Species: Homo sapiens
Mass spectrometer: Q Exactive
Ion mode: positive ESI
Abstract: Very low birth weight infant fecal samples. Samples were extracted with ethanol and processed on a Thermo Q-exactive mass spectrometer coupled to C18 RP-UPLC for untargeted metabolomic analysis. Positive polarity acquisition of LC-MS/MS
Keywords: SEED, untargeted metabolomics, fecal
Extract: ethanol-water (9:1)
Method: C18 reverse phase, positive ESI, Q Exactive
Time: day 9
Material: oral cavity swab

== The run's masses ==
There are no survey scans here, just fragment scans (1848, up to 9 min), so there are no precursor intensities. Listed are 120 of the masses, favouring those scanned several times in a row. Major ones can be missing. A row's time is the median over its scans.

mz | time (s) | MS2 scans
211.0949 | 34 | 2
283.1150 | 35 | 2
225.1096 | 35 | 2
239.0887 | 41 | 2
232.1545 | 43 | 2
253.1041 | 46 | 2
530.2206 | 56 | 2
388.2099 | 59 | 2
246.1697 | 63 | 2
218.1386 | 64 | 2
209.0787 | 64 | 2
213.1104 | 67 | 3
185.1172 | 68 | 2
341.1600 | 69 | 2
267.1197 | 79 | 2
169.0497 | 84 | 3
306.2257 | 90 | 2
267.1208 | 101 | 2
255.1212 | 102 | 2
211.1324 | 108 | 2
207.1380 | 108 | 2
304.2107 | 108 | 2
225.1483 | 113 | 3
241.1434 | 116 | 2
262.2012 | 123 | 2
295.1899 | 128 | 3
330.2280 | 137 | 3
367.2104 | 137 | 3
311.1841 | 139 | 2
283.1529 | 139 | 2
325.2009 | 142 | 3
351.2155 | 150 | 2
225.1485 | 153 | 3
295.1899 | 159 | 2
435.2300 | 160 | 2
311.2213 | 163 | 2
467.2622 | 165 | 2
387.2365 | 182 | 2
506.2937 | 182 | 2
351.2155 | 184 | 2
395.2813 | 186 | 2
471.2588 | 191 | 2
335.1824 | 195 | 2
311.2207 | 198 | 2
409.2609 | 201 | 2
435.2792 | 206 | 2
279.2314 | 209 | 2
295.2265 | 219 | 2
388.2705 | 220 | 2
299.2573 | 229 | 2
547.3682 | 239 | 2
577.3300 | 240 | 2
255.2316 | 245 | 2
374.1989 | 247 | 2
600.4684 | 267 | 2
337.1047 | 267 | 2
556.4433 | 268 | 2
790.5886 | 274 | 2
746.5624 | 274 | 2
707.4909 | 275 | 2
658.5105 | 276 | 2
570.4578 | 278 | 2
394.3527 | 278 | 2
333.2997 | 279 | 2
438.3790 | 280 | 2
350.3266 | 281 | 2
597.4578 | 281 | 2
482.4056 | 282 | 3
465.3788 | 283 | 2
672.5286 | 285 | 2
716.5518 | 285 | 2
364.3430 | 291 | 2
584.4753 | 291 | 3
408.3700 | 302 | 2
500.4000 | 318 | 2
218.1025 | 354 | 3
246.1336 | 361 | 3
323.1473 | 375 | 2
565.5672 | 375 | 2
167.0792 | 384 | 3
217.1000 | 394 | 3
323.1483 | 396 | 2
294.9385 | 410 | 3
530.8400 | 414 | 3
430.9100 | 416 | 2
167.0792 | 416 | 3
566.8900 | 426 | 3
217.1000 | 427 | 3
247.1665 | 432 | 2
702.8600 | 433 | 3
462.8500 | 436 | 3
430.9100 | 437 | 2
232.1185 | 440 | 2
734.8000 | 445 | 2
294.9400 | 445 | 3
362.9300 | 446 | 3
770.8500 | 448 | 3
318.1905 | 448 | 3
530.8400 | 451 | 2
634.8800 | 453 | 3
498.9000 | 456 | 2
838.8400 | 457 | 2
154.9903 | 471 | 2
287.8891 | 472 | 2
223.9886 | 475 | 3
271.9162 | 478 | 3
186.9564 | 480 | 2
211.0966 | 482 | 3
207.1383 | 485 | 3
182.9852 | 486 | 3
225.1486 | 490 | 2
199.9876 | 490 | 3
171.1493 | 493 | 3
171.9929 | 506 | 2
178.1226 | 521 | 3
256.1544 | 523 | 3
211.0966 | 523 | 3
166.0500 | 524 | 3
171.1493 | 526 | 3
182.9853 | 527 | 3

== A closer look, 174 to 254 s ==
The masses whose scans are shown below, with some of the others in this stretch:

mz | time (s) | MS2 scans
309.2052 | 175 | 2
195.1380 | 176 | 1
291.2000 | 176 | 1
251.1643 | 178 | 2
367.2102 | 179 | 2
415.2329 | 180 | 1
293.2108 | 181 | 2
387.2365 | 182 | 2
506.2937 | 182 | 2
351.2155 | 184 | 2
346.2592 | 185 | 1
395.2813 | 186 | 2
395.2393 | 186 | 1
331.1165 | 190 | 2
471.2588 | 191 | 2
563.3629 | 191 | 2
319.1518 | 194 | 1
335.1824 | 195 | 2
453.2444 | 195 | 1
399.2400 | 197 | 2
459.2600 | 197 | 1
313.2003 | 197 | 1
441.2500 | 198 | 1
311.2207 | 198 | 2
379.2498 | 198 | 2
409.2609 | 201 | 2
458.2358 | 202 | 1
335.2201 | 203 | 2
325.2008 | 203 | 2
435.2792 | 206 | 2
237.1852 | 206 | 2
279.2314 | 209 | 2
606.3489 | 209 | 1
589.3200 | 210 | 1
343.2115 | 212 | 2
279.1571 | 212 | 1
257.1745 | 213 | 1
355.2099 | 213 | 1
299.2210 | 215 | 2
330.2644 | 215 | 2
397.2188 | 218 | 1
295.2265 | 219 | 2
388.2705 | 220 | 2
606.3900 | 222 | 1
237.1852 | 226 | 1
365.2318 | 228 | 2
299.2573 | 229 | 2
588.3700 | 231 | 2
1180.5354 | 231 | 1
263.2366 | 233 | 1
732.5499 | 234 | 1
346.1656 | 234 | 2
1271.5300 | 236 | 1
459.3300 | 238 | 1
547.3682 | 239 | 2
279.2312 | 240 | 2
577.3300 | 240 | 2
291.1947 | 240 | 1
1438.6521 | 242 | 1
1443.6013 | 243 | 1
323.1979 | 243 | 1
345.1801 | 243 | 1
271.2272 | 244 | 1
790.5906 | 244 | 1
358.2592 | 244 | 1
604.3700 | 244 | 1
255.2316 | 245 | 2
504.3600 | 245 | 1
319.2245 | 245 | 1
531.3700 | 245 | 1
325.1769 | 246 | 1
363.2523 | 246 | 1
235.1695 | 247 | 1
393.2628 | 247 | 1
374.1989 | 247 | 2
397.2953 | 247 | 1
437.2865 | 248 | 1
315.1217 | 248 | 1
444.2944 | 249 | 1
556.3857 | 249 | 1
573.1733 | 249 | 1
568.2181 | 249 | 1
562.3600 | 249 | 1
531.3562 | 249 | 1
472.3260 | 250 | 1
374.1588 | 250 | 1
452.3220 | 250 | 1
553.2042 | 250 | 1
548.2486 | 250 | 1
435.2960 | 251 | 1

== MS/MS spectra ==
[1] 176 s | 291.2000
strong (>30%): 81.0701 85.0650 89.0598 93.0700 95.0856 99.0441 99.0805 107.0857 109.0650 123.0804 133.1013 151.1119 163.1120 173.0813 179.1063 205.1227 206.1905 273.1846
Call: Small ions: 89.0598 C4H9O2+, 81.0701 C6H9+. No formula scored well. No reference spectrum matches.

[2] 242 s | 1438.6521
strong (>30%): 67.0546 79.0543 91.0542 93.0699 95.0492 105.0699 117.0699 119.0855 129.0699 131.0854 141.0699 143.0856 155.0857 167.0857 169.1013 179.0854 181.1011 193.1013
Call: Small ions: 169.1013 C13H13+, 155.0857 C12H11+, 143.0856 C11H11+, 141.0699 C11H9+, 131.0854 C10H11+, 129.0699 C10H9+, 119.0855 C9H11+, 117.0699 C9H9+, 105.0699 C8H9+, 93.0699 C7H9+, 91.0542 C7H7+, 79.0543 C6H7+, 67.0546 C5H7+. No formula scored well. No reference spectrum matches.

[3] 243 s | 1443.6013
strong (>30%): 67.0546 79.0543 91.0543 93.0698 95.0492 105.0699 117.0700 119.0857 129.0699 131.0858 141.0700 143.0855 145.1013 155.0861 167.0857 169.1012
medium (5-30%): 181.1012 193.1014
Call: Small ions: 169.1012 C13H13+, 155.0861 C12H11+, 145.1013 C11H13+, 143.0855 C11H11+, 141.0700 C11H9+, 131.0858 C10H11+, 129.0699 C10H9+, 119.0857 C9H11+, 117.0700 C9H9+, 105.0699 C8H9+, 93.0698 C7H9+, 91.0543 C7H7+, 79.0543 C6H7+, 67.0546 C5H7+. No formula scored well. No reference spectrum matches.

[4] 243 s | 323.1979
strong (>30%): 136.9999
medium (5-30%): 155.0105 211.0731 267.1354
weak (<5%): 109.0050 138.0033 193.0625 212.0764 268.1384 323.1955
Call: [M+H]+ of C15H31O5P, probably butyl 3-dibutoxyphosphorylpropanoate, CCCCOC(=O)CCP(=O)(OCCCC)OCCCC. (p = 0.73). Class: Organic phosphonic acids and derivatives.
Chance of each structure for C15H31O5P [M+H]+: 73% butyl 3-dibutoxyphosphorylpropanoate, CCCCOC(=O)CCP(=O)(OCCCC)OCCCC | 27% not listed
Assigned peaks: 136.9999 C3H6O4P+ | 155.0105 C3H8O5P+ | 193.0625 C7H14O4P+ | 211.0731 C7H16O5P+ | 267.1354 C11H24O5P+ loss of C4H8 | 323.1955 precursor

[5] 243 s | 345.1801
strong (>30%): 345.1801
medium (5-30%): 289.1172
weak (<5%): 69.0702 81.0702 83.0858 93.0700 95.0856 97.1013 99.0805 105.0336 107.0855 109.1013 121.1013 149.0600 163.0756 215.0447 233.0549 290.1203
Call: Appears at about the same time as scan 4, and together they fit one molecule, C15H31O5P, as [M+H]+ there and [M+Na]+ here. Without that clue: Losses from the precursor: C4H8 to 289.1172. Small ions: 121.1013 C9H13+, 109.1013 C8H13+, 107.0855 C8H11+, 97.1013 C7H13+, 95.0856 C7H11+, 93.0700 C7H9+, 83.0858 C6H11+, 81.0702 C6H9+, 69.0702 C5H9+. Tentative formulas, best first: C19H25N2O4+, score 0.43. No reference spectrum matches.

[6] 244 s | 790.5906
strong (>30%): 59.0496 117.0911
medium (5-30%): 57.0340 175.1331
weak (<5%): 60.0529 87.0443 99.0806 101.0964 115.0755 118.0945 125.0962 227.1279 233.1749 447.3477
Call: [M+NH4]+ of C39H80O14, probably CC(O)COC(C)COC(C)COC(C)COC(C)COC(C)COC(C)COC(C)COC(C)COC(C)COC(C)COC(C)COC(C)CO. (p = 0.77). Class: Organooxygen compounds.
Chance of each structure for C39H80O14 [M+NH4]+: 77% CC(O)COC(C)COC(C)COC(C)COC(C)COC(C)COC(C)COC(C)COC(C)COC(C)COC(C)COC(C)COC(C)CO | 23% not listed
Assigned peaks: 57.0340 C3H5O+ | 59.0496 C3H7O+ | 115.0755 C6H11O2+ | 117.0911 C6H13O2+ | 175.1331 C9H19O3+

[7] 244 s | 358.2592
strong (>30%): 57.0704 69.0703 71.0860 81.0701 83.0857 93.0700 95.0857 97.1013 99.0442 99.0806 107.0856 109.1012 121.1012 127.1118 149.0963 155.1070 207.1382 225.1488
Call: Ion formula probably C19H36NO5+. A better scan would help confirm this. (p = 0.79).
Assigned peaks: 57.0704 C4H9+ | 69.0703 C5H9+ | 71.0860 C5H11+ | 81.0701 C6H9+ | 83.0857 C6H11+ | 93.0700 C7H9+ | 95.0857 C7H11+ | 97.1013 C7H13+ | 99.0442 C5H7O2+ | 99.0806 C6H11O+ | 107.0856 C8H11+ | 109.1012 C8H13+ | 121.1012 C9H13+ | 127.1118 C8H15O+ | 149.0963 C10H13O+ | 155.1070 C9H15O2+ | 225.1488 C13H21O3+

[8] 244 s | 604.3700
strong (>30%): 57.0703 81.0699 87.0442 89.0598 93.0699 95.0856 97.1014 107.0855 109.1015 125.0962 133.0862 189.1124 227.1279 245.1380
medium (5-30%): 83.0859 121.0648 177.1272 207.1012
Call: Ion formula probably C30H54NO11+. A better scan would help confirm this. (p = 0.73).
Assigned peaks: 57.0703 C4H9+ | 81.0699 C6H9+ | 83.0859 C6H11+ | 87.0442 C4H7O2+ | 89.0598 C4H9O2+ | 93.0699 C7H9+ | 95.0856 C7H11+ | 97.1014 C7H13+ | 107.0855 C8H11+ | 109.1015 C8H13+ | 121.0648 C8H9O+ | 133.0862 C6H13O3+ | 177.1272 C12H17O+ | 189.1124 C9H17O4+ | 207.1012 C12H15O3+ | 227.1279 C12H19O4+ | 245.1380 C12H21O5+

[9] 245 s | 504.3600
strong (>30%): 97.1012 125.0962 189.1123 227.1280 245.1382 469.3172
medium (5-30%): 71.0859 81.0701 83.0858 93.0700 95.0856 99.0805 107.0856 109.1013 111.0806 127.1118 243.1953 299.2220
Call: Small ions: 109.1013 C8H13+, 107.0856 C8H11+, 97.1012 C7H13+, 95.0856 C7H11+, 93.0700 C7H9+, 83.0858 C6H11+, 81.0701 C6H9+, 71.0859 C5H11+. No formula scored well. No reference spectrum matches.

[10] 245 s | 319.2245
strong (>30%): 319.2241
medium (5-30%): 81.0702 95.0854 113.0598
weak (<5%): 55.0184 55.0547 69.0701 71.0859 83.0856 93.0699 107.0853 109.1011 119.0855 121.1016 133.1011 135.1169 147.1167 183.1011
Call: Tentative formulas, best first: C20H31O3+, score 0.75; C18H32NaO3+, score 0.12; C15H31N2O5+, score 0.10. Assuming C20H31O3+: assigned ions: 183.1011 C10H15O3+, 147.1167 C11H15+, 135.1169 C10H15+, 133.1011 C10H13+, 121.1016 C9H13+, 119.0855 C9H11+, 113.0598 C6H9O2+, 109.1011 C8H13+, 107.0853 C8H11+, 95.0854 C7H11+, 93.0699 C7H9+, 83.0856 C6H11+, 81.0702 C6H9+, 71.0859 C5H11+, 69.0701 C5H9+, 55.0547 C4H7+, 55.0184 C3H3O+. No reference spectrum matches.

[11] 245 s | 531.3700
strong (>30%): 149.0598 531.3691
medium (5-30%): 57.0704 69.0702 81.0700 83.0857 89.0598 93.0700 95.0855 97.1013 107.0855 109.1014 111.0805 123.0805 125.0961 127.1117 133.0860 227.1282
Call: Ion C30H52NaO6+, likely [M+Na]+ of C30H52O6; structure open. (p = 0.79).
Chance of each structure for C30H52O6 [M+Na]+: 21% CC(C)=CCCC1(C)OC(C)(C2CCC(C3(C)CCC(C4(C)CCC(C(C)(C)O)O4)O3)O2)CCC1O | 5% CC(C)=CCCC(C)(O)C1CCC(C)(C2CCC(C3(C)CCC(C4(C)CCC(C(C)(C)O)O4)O3)O2)O1 | 74% not listed
Assigned peaks: 57.0704 C4H9+ | 69.0702 C5H9+ | 81.0700 C6H9+ | 83.0857 C6H11+ | 93.0700 C7H9+ | 95.0855 C7H11+ | 97.1013 C7H13+ | 107.0855 C8H11+ | 109.1014 C8H13+ | 111.0805 C7H11O+ | 127.1117 C8H15O+ | 149.0598 C9H9O2+ | 227.1282 C12H19O4+ | 531.3691 precursor

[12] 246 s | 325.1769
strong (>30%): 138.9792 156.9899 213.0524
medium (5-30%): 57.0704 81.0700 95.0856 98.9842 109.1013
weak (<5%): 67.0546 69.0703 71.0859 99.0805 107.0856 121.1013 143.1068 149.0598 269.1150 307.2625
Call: Ion C14H30O6P+, likely [M+H]+ of C14H29O6P; structure open. (p = 0.88). Class: Organic phosphonic acids and derivatives.
Assigned peaks: 57.0704 C4H9+ | 81.0700 C6H9+ | 95.0856 C7H11+ | 98.9842 H4O4P+ | 109.1013 C8H13+ | 121.1013 C9H13+ | 138.9792 C2H4O5P+ | 143.1068 C8H15O2+ | 149.0598 C9H9O2+ | 156.9899 C2H6O6P+ | 213.0524 C6H14O6P+

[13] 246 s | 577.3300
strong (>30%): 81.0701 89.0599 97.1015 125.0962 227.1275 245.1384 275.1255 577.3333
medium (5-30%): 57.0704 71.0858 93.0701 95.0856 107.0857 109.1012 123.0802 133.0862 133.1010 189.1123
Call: Ion formula probably C28H45N6O7+. The call may need more than this one scan. (p = 0.53).
Assigned peaks: 57.0704 C4H9+ | 71.0858 C5H11+ | 81.0701 C6H9+ | 93.0701 C7H9+ | 95.0856 C7H11+ | 97.1015 C7H13+ | 107.0857 C8H11+ | 109.1012 C8H13+ | 133.1010 C10H13+ | 189.1123 C9H17O4+ | 227.1275 C12H19O4+ | 577.3333 precursor

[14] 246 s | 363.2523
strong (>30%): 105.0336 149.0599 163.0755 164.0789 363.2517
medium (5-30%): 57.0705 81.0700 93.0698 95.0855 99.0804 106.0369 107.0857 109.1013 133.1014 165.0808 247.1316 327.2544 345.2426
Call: Ion formula probably C22H35O4+. (p = 0.79).
Assigned peaks: 57.0705 C4H9+ | 81.0700 C6H9+ | 93.0698 C7H9+ | 95.0855 C7H11+ | 99.0804 C6H11O+ | 105.0336 C7H5O+ | 107.0857 C8H11+ | 109.1013 C8H13+ | 133.1014 C10H13+ | 149.0599 C9H9O2+ | 163.0755 C10H11O2+ | 247.1316 C15H19O3+ | 345.2426 C22H33O3+ loss of H2O | 363.2517 precursor

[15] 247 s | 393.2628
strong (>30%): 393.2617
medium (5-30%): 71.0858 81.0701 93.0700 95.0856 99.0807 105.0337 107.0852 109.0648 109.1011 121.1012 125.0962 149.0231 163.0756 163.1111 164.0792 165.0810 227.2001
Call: Ion C21H38NaO5+, likely [M+Na]+ of C21H38O5; structure open. A better scan would help confirm this. (p = 0.74).
Assigned peaks: 71.0858 C5H11+ | 81.0701 C6H9+ | 93.0700 C7H9+ | 95.0856 C7H11+ | 99.0807 C6H11O+ | 105.0337 C7H5O+ | 107.0852 C8H11+ | 109.0648 C7H9O+ | 109.1011 C8H13+ | 121.1012 C9H13+ | 163.0756 C10H11O2+ | 163.1111 C11H15O+ | 227.2001 C14H27O2+ | 393.2617 precursor

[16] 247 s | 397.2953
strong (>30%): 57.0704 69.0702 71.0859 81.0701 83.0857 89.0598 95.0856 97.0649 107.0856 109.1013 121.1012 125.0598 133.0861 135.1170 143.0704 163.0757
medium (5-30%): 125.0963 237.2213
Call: Ion formula probably C23H41O5+. (p = 0.79).
Assigned peaks: 57.0704 C4H9+ | 69.0702 C5H9+ | 71.0859 C5H11+ | 81.0701 C6H9+ | 83.0857 C6H11+ | 95.0856 C7H11+ | 97.0649 C6H9O+ | 107.0856 C8H11+ | 109.1013 C8H13+ | 121.1012 C9H13+ | 125.0598 C7H9O2+ | 135.1170 C10H15+ | 143.0704 C7H11O3+ | 163.0757 C10H11O2+ | 237.2213 C16H29O+

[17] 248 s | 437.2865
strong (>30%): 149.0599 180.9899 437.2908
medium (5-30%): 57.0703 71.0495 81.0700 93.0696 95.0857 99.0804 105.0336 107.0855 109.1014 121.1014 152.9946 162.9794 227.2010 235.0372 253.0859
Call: The ion is C25H41O6+.

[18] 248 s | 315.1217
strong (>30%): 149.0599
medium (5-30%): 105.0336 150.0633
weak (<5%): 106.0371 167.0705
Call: [M+H]+ of C18H18O5, probably Diethylene glycol dibenzoate, O=C(OCCOCCOC(=O)c1ccccc1)c1ccccc1. (p = 0.84).
Chance of each structure for C18H18O5 [M+H]+: 84% Diethylene glycol dibenzoate, O=C(OCCOCCOC(=O)c1ccccc1)c1ccccc1 | 16% not listed
Assigned peaks: 105.0336 C7H5O+ benzoyl | 149.0599 C9H9O2+

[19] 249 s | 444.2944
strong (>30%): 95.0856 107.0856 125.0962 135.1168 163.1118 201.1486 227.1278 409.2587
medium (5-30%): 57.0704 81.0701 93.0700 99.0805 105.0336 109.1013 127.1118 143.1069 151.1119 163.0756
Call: Ion C23H42NO7+, likely [M+NH4]+ of C23H38O7; structure open. (p = 0.95).
Assigned peaks: 57.0704 C4H9+ | 81.0701 C6H9+ | 93.0700 C7H9+ | 95.0856 C7H11+ | 99.0805 C6H11O+ | 105.0336 C7H5O+ | 107.0856 C8H11+ | 109.1013 C8H13+ | 127.1118 C8H15O+ | 135.1168 C10H15+ | 143.1069 C8H15O2+ | 151.1119 C10H15O+ | 163.0756 C10H11O2+ | 163.1118 C11H15O+ | 201.1486 C11H21O3+ | 227.1278 C12H19O4+ | 409.2587 C23H37O6+ loss of H2O + NH3

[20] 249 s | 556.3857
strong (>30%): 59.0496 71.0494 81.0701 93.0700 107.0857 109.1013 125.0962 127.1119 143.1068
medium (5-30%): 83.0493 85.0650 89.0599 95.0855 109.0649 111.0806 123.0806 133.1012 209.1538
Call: Ion formula probably C30H54NO8+. This ion alone may not settle the call. (p = 0.64).
Assigned peaks: 59.0496 C3H7O+ | 71.0494 C4H7O+ | 81.0701 C6H9+ | 83.0493 C5H7O+ | 85.0650 C5H9O+ | 93.0700 C7H9+ | 95.0855 C7H11+ | 107.0857 C8H11+ | 109.0649 C7H9O+ | 109.1013 C8H13+ | 111.0806 C7H11O+ | 127.1119 C8H15O+ | 133.1012 C10H13+ | 143.1068 C8H15O2+ | 209.1538 C13H21O2+

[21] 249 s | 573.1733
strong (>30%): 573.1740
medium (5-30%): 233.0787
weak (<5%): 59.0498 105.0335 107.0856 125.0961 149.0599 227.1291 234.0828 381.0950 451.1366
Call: Ion C30H30NaO10+, likely [M+Na]+ of C30H30O10; structure open. (p = 0.80).
Chance of each structure for C30H30O10 [M+Na]+: 22% O=C(OCCOCCOC(=O)c1ccccc1C(=O)OCCOCCOC(=O)c1ccccc1)c1ccccc1 (in silico) | 78% not listed
Assigned peaks: 59.0498 C3H7O+ | 105.0335 C7H5O+ | 107.0856 C8H11+ | 149.0599 C9H9O2+ | 227.1291 C12H19O4+ | 233.0787 C11H14NaO4+ | 573.1740 precursor

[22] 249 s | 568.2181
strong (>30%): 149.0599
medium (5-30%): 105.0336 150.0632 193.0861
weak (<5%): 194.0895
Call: Comes out with scan 21, and together they fit one molecule, C30H30O10, as [M+Na]+ there and [M+NH4]+ here. The ion is then C30H34NO10+.
Chance of each structure for C30H30O10 [M+NH4]+: 19% O=C(OCCOCCOC(=O)c1ccccc1C(=O)OCCOCCOC(=O)c1ccccc1)c1ccccc1 (in silico) | 81% not listed
Assigned peaks: 105.0336 C7H5O+ | 149.0599 C9H9O2+ | 193.0861 C11H13O3+

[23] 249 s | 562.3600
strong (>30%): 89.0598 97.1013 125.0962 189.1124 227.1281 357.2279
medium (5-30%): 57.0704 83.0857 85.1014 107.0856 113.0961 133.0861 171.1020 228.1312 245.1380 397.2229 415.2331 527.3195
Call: Ion formula probably C28H52NO10+.
Assigned peaks: 57.0704 C4H9+ | 83.0857 C6H11+ | 85.1014 C6H13+ | 89.0598 C4H9O2+ | 97.1013 C7H13+ | 107.0856 C8H11+ | 113.0961 C7H13O+ | 133.0861 C6H13O3+ | 171.1020 C9H15O3+ | 189.1124 C9H17O4+ | 227.1281 C12H19O4+ | 245.1380 C12H21O5+ | 357.2279 C19H33O6+ | 415.2331 C21H35O8+ | 527.3195 C28H47O9+ loss of H2O + NH3

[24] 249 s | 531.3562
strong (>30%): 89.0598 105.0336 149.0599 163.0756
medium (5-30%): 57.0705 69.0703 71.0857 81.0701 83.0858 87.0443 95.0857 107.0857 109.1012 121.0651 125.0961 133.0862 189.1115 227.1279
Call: Small ions: 109.1012 C8H13+, 107.0857 C8H11+, 95.0857 C7H11+, 89.0598 C4H9O2+, 87.0443 C4H7O2+, 83.0858 C6H11+, 81.0701 C6H9+, 71.0857 C5H11+, 69.0703 C5H9+, 57.0705 C4H9+. No formula scored well. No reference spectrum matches.

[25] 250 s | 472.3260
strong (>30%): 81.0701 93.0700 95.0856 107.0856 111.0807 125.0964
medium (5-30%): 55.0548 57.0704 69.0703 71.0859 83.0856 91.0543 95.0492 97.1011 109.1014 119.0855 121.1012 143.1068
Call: Ion formula probably C25H46NO7+. The call may need more than this one scan. (p = 0.54).
Assigned peaks: 55.0548 C4H7+ | 57.0704 C4H9+ | 69.0703 C5H9+ | 71.0859 C5H11+ | 81.0701 C6H9+ | 83.0856 C6H11+ | 91.0543 C7H7+ | 93.0700 C7H9+ | 95.0492 C6H7O+ | 95.0856 C7H11+ | 97.1011 C7H13+ | 107.0856 C8H11+ | 109.1014 C8H13+ | 111.0807 C7H11O+ | 119.0855 C9H11+ | 121.1012 C9H13+ | 143.1068 C8H15O2+

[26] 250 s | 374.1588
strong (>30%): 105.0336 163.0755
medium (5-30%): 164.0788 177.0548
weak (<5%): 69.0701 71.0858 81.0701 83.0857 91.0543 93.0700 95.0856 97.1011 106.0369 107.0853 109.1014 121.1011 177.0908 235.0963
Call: Ion C20H24NO6+, likely [M+NH4]+ of C20H20O6; structure open. (p = 0.99). Class: Benzene and substituted derivatives.
Assigned peaks: 105.0336 C7H5O+ | 163.0755 C10H11O2+ | 177.0548 C10H9O3+

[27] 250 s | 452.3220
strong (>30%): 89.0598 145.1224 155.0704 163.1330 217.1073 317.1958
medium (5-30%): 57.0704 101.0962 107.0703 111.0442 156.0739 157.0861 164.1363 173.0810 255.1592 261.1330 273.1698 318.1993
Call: [M+NH4]+ of C22H42O8, probably Bis[2-(2-butoxyethoxy)ethyl] hexandioate, CCCCOCCOCCOC(=O)CCCCC(=O)OCCOCCOCCCC. (p = 0.71).
Chance of each structure for C22H42O8 [M+NH4]+: 71% Bis[2-(2-butoxyethoxy)ethyl] hexandioate, CCCCOCCOCCOC(=O)CCCCC(=O)OCCOCCOCCCC | 3% bis[2-(2-butoxyethoxy)ethyl] 2-propylpropanedioate, CCCCOCCOCCOC(=O)C(CCC)C(=O)OCCOCCOCCCC | 26% not listed
Assigned peaks: 57.0704 C4H9+ | 89.0598 C4H9O2+ | 101.0962 C6H13O+ | 107.0703 C4H11O3+ | 111.0442 C6H7O2+ | 145.1224 C8H17O2+ | 155.0704 C8H11O3+ | 157.0861 C8H13O3+ | 163.1330 C8H19O3+ | 173.0810 C8H13O4+ | 217.1073 C10H17O5+

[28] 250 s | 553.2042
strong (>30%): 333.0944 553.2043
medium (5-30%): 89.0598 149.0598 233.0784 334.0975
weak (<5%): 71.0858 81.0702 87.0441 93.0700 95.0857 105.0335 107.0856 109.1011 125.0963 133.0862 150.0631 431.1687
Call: Ion C28H34NaO10+, likely [M+Na]+ of C28H34O10; structure open. (p = 0.73).
Assigned peaks: 71.0858 C5H11+ | 81.0702 C6H9+ | 87.0441 C4H7O2+ | 89.0598 C4H9O2+ | 93.0700 C7H9+ | 95.0857 C7H11+ | 105.0335 C7H5O+ | 107.0856 C8H11+ | 109.1011 C8H13+ | 133.0862 C6H13O3+ | 149.0598 C9H9O2+ | 233.0784 C11H14NaO4+ | 333.0944 C15H18NaO7+ | 553.2043 precursor

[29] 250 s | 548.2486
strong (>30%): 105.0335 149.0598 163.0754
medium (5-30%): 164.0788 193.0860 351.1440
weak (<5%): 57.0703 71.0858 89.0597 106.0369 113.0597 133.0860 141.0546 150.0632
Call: Appears at about the same time as scan 28, and the two masses fit one molecule, C28H34O10, as [M+Na]+ there and [M+NH4]+ here. The ion is then C28H38NO10+.
Assigned peaks: 105.0335 C7H5O+ | 149.0598 C9H9O2+ | 163.0754 C10H11O2+ | 193.0860 C11H13O3+ | 351.1440 C18H23O7+

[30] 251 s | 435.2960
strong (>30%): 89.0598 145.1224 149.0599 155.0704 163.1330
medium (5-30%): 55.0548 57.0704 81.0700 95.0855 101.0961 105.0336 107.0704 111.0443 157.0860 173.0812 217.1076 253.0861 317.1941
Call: Elutes with scan 27, and together they fit one molecule, C22H42O8, as [M+NH4]+ there and [M+H]+ here. Likely Bis[2-(2-butoxyethoxy)ethyl] hexandioate, CCCCOCCOCCOC(=O)CCCCC(=O)OCCOCCOCCCC or a close isomer (C22H42O8, [M+H]+). (p = 0.78).
Chance of each structure for C22H42O8 [M+H]+: 42% Bis[2-(2-butoxyethoxy)ethyl] hexandioate, CCCCOCCOCCOC(=O)CCCCC(=O)OCCOCCOCCCC | 3% bis[2-[2-(2-methylpropoxy)ethoxy]ethyl] hexanedioate, CC(C)COCCOCCOC(=O)CCCCC(=O)OCCOCCOCC(C)C | 55% not listed
Assigned peaks: 55.0548 C4H7+ | 57.0704 C4H9+ | 81.0700 C6H9+ | 89.0598 C4H9O2+ | 95.0855 C7H11+ | 101.0961 C6H13O+ | 105.0336 C7H5O+ | 107.0704 C4H11O3+ | 111.0443 C6H7O2+ | 145.1224 C8H17O2+ | 149.0599 C9H9O2+ | 155.0704 C8H11O3+ | 157.0860 C8H13O3+ | 163.1330 C8H19O3+ | 173.0812 C8H13O4+ | 217.1076 C10H17O5+ | 317.1941 C16H29O6+

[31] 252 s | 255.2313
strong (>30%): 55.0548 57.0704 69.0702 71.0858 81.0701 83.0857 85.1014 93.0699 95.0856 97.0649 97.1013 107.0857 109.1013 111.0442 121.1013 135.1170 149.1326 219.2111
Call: The ion is C16H31O2+. (p = 1.00). Class: Fatty Acyls.
Assigned peaks: 55.0548 C4H7+ | 57.0704 C4H9+ | 69.0702 C5H9+ | 71.0858 C5H11+ | 81.0701 C6H9+ | 83.0857 C6H11+ | 85.1014 C6H13+ | 93.0699 C7H9+ | 95.0856 C7H11+ | 97.0649 C6H9O+ | 97.1013 C7H13+ | 107.0857 C8H11+ | 109.1013 C8H13+ | 121.1013 C9H13+ | 135.1170 C10H15+ | 219.2111 C16H27+ loss of 2 H2O

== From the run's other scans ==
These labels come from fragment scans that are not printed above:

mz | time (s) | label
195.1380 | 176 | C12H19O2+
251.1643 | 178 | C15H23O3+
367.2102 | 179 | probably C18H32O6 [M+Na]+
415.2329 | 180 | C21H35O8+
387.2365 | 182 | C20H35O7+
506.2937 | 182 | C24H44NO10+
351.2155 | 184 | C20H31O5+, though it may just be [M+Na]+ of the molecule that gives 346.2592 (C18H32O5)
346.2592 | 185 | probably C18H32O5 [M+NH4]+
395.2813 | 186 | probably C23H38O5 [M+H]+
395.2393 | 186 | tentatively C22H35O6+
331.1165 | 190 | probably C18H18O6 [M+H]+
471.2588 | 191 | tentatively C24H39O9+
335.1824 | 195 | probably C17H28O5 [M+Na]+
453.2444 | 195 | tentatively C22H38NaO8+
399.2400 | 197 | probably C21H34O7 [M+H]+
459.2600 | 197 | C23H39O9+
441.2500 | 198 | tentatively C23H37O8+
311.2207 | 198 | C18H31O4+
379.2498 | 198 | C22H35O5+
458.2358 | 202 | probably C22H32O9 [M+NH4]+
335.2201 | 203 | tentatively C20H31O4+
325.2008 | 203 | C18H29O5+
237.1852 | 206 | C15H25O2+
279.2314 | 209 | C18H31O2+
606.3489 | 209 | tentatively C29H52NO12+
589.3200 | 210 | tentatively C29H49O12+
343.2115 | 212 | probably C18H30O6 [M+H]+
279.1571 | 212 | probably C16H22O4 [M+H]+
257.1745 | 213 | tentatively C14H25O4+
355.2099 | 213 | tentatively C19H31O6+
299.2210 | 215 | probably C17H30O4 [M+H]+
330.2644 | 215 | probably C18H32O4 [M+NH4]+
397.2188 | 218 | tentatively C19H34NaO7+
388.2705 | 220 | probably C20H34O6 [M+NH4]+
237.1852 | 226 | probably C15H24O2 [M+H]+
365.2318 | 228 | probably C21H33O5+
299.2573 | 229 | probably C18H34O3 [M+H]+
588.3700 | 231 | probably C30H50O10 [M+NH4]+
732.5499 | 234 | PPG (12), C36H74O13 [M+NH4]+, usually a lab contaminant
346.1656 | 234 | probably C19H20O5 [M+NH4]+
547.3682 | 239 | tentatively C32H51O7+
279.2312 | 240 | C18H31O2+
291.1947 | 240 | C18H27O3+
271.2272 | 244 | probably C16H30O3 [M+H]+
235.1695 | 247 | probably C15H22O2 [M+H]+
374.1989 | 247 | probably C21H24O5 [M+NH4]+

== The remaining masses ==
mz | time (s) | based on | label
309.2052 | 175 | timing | probably [M+H-2H2O]+ of the molecule that gives 367.2102 (C18H32O6)
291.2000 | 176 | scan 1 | not assigned
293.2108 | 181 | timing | probably [M+H-2H2O]+ of the molecule that gives 346.2592 (C18H32O5)
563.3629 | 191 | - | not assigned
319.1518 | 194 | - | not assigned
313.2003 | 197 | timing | probably [M+H]+ of the molecule that gives 335.1824 (C17H28O5)
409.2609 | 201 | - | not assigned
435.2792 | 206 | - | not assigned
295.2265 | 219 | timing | probably [M+H-H2O]+ of the molecule that gives 330.2644 (C18H32O4)
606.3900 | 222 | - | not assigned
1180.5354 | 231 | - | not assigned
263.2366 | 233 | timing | probably [M+H-2H2O]+ of the molecule that gives 299.2573 (C18H34O3)
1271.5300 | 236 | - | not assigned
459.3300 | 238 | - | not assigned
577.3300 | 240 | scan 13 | tentatively C28H45N6O7+
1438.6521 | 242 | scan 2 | not assigned
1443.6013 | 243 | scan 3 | not assigned
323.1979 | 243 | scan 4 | likely butyl 3-dibutoxyphosphorylpropanoate, C15H31O5P [M+H]+, usually a lab contaminant
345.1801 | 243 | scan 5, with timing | probably [M+Na]+ of the molecule that gives 323.1979 (likely butyl 3-dibutoxyphosphorylpropanoate), usually a lab contaminant
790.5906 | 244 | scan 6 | likely CC(O)COC(C)COC(C)COC(C)COC(C)COC(C)COC(C)COC(C)COC(C)COC(C)COC(C)COC(C)COC(C)CO, C39H80O14 [M+NH4]+, usually a lab contaminant
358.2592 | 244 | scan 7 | tentatively C19H36NO5+
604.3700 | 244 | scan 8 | tentatively C30H54NO11+
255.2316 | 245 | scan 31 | C16H31O2+
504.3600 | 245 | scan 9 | not assigned
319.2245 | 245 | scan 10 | not assigned
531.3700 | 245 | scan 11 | probably C30H52O6 [M+Na]+
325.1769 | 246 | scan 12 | probably C14H29O6P [M+H]+
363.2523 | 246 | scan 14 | tentatively C22H35O4+
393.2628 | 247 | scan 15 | probably C21H38O5 [M+Na]+
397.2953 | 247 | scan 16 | tentatively C23H41O5+
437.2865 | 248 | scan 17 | probably C25H41O6+
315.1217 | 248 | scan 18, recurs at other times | likely Diethylene glycol dibenzoate, C18H18O5 [M+H]+, usually a lab contaminant (perhaps background, or a peak's tail)
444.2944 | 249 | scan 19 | probably C23H38O7 [M+NH4]+
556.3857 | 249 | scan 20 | tentatively C30H54NO8+
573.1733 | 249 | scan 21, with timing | probably [M+Na]+ of the molecule that gives 568.2181 (C30H30O10)
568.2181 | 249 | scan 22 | probably C30H30O10 [M+NH4]+
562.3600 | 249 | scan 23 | tentatively C28H52NO10+
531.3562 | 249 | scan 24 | not assigned
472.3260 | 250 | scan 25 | tentatively C25H46NO7+
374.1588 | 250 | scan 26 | probably C20H20O6 [M+NH4]+
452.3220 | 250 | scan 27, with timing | probably [M+NH4]+ of the molecule that gives 435.2960 (likely Bis[2-(2-butoxyethoxy)ethyl] hexandioate or an isomer), usually a lab contaminant
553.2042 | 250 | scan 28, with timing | probably [M+Na]+ of the molecule that gives 548.2486 (C28H34O10)
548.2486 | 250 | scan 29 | probably C28H34O10 [M+NH4]+
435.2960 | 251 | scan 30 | likely Bis[2-(2-butoxyethoxy)ethyl] hexandioate or an isomer, C22H42O8 [M+H]+, usually a lab contaminant

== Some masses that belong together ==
- At 179 s, 2 masses probably come from one molecule, C18H32O6: 367.2102 [M+Na]+ and 309.2052 [M+H-2H2O]+.
- At 185 s, 2 masses probably come from one molecule, C18H32O5: 346.2592 [M+NH4]+ and 293.2108 [M+H-2H2O]+.
- At 195 s, 2 masses probably come from one molecule, C17H28O5: 335.1824 [M+Na]+ and 313.2003 [M+H]+.
- At 215 s, 2 masses probably come from one molecule, C18H32O4: 330.2644 [M+NH4]+ and 295.2265 [M+H-H2O]+.
- At 229 s, 2 masses probably come from one molecule, C18H34O3: 299.2573 [M+H]+ and 263.2366 [M+H-2H2O]+.
- At 243 s, 2 masses probably come from one molecule, likely butyl 3-dibutoxyphosphorylpropanoate (C15H31O5P), usually a lab contaminant: 323.1979 [M+H]+ and 345.1801 [M+Na]+.
- At 249 s, 2 masses probably come from one molecule, C30H30O10: 568.2181 [M+NH4]+ and 573.1733 [M+Na]+.
- At 250 s, 2 masses probably come from one molecule, C28H34O10: 548.2486 [M+NH4]+ and 553.2042 [M+Na]+.
- At 251 s, 2 masses probably come from one molecule, likely Bis[2-(2-butoxyethoxy)ethyl] hexandioate or an isomer (C22H42O8), usually a lab contaminant: 435.2960 [M+H]+ and 452.3220 [M+NH4]+.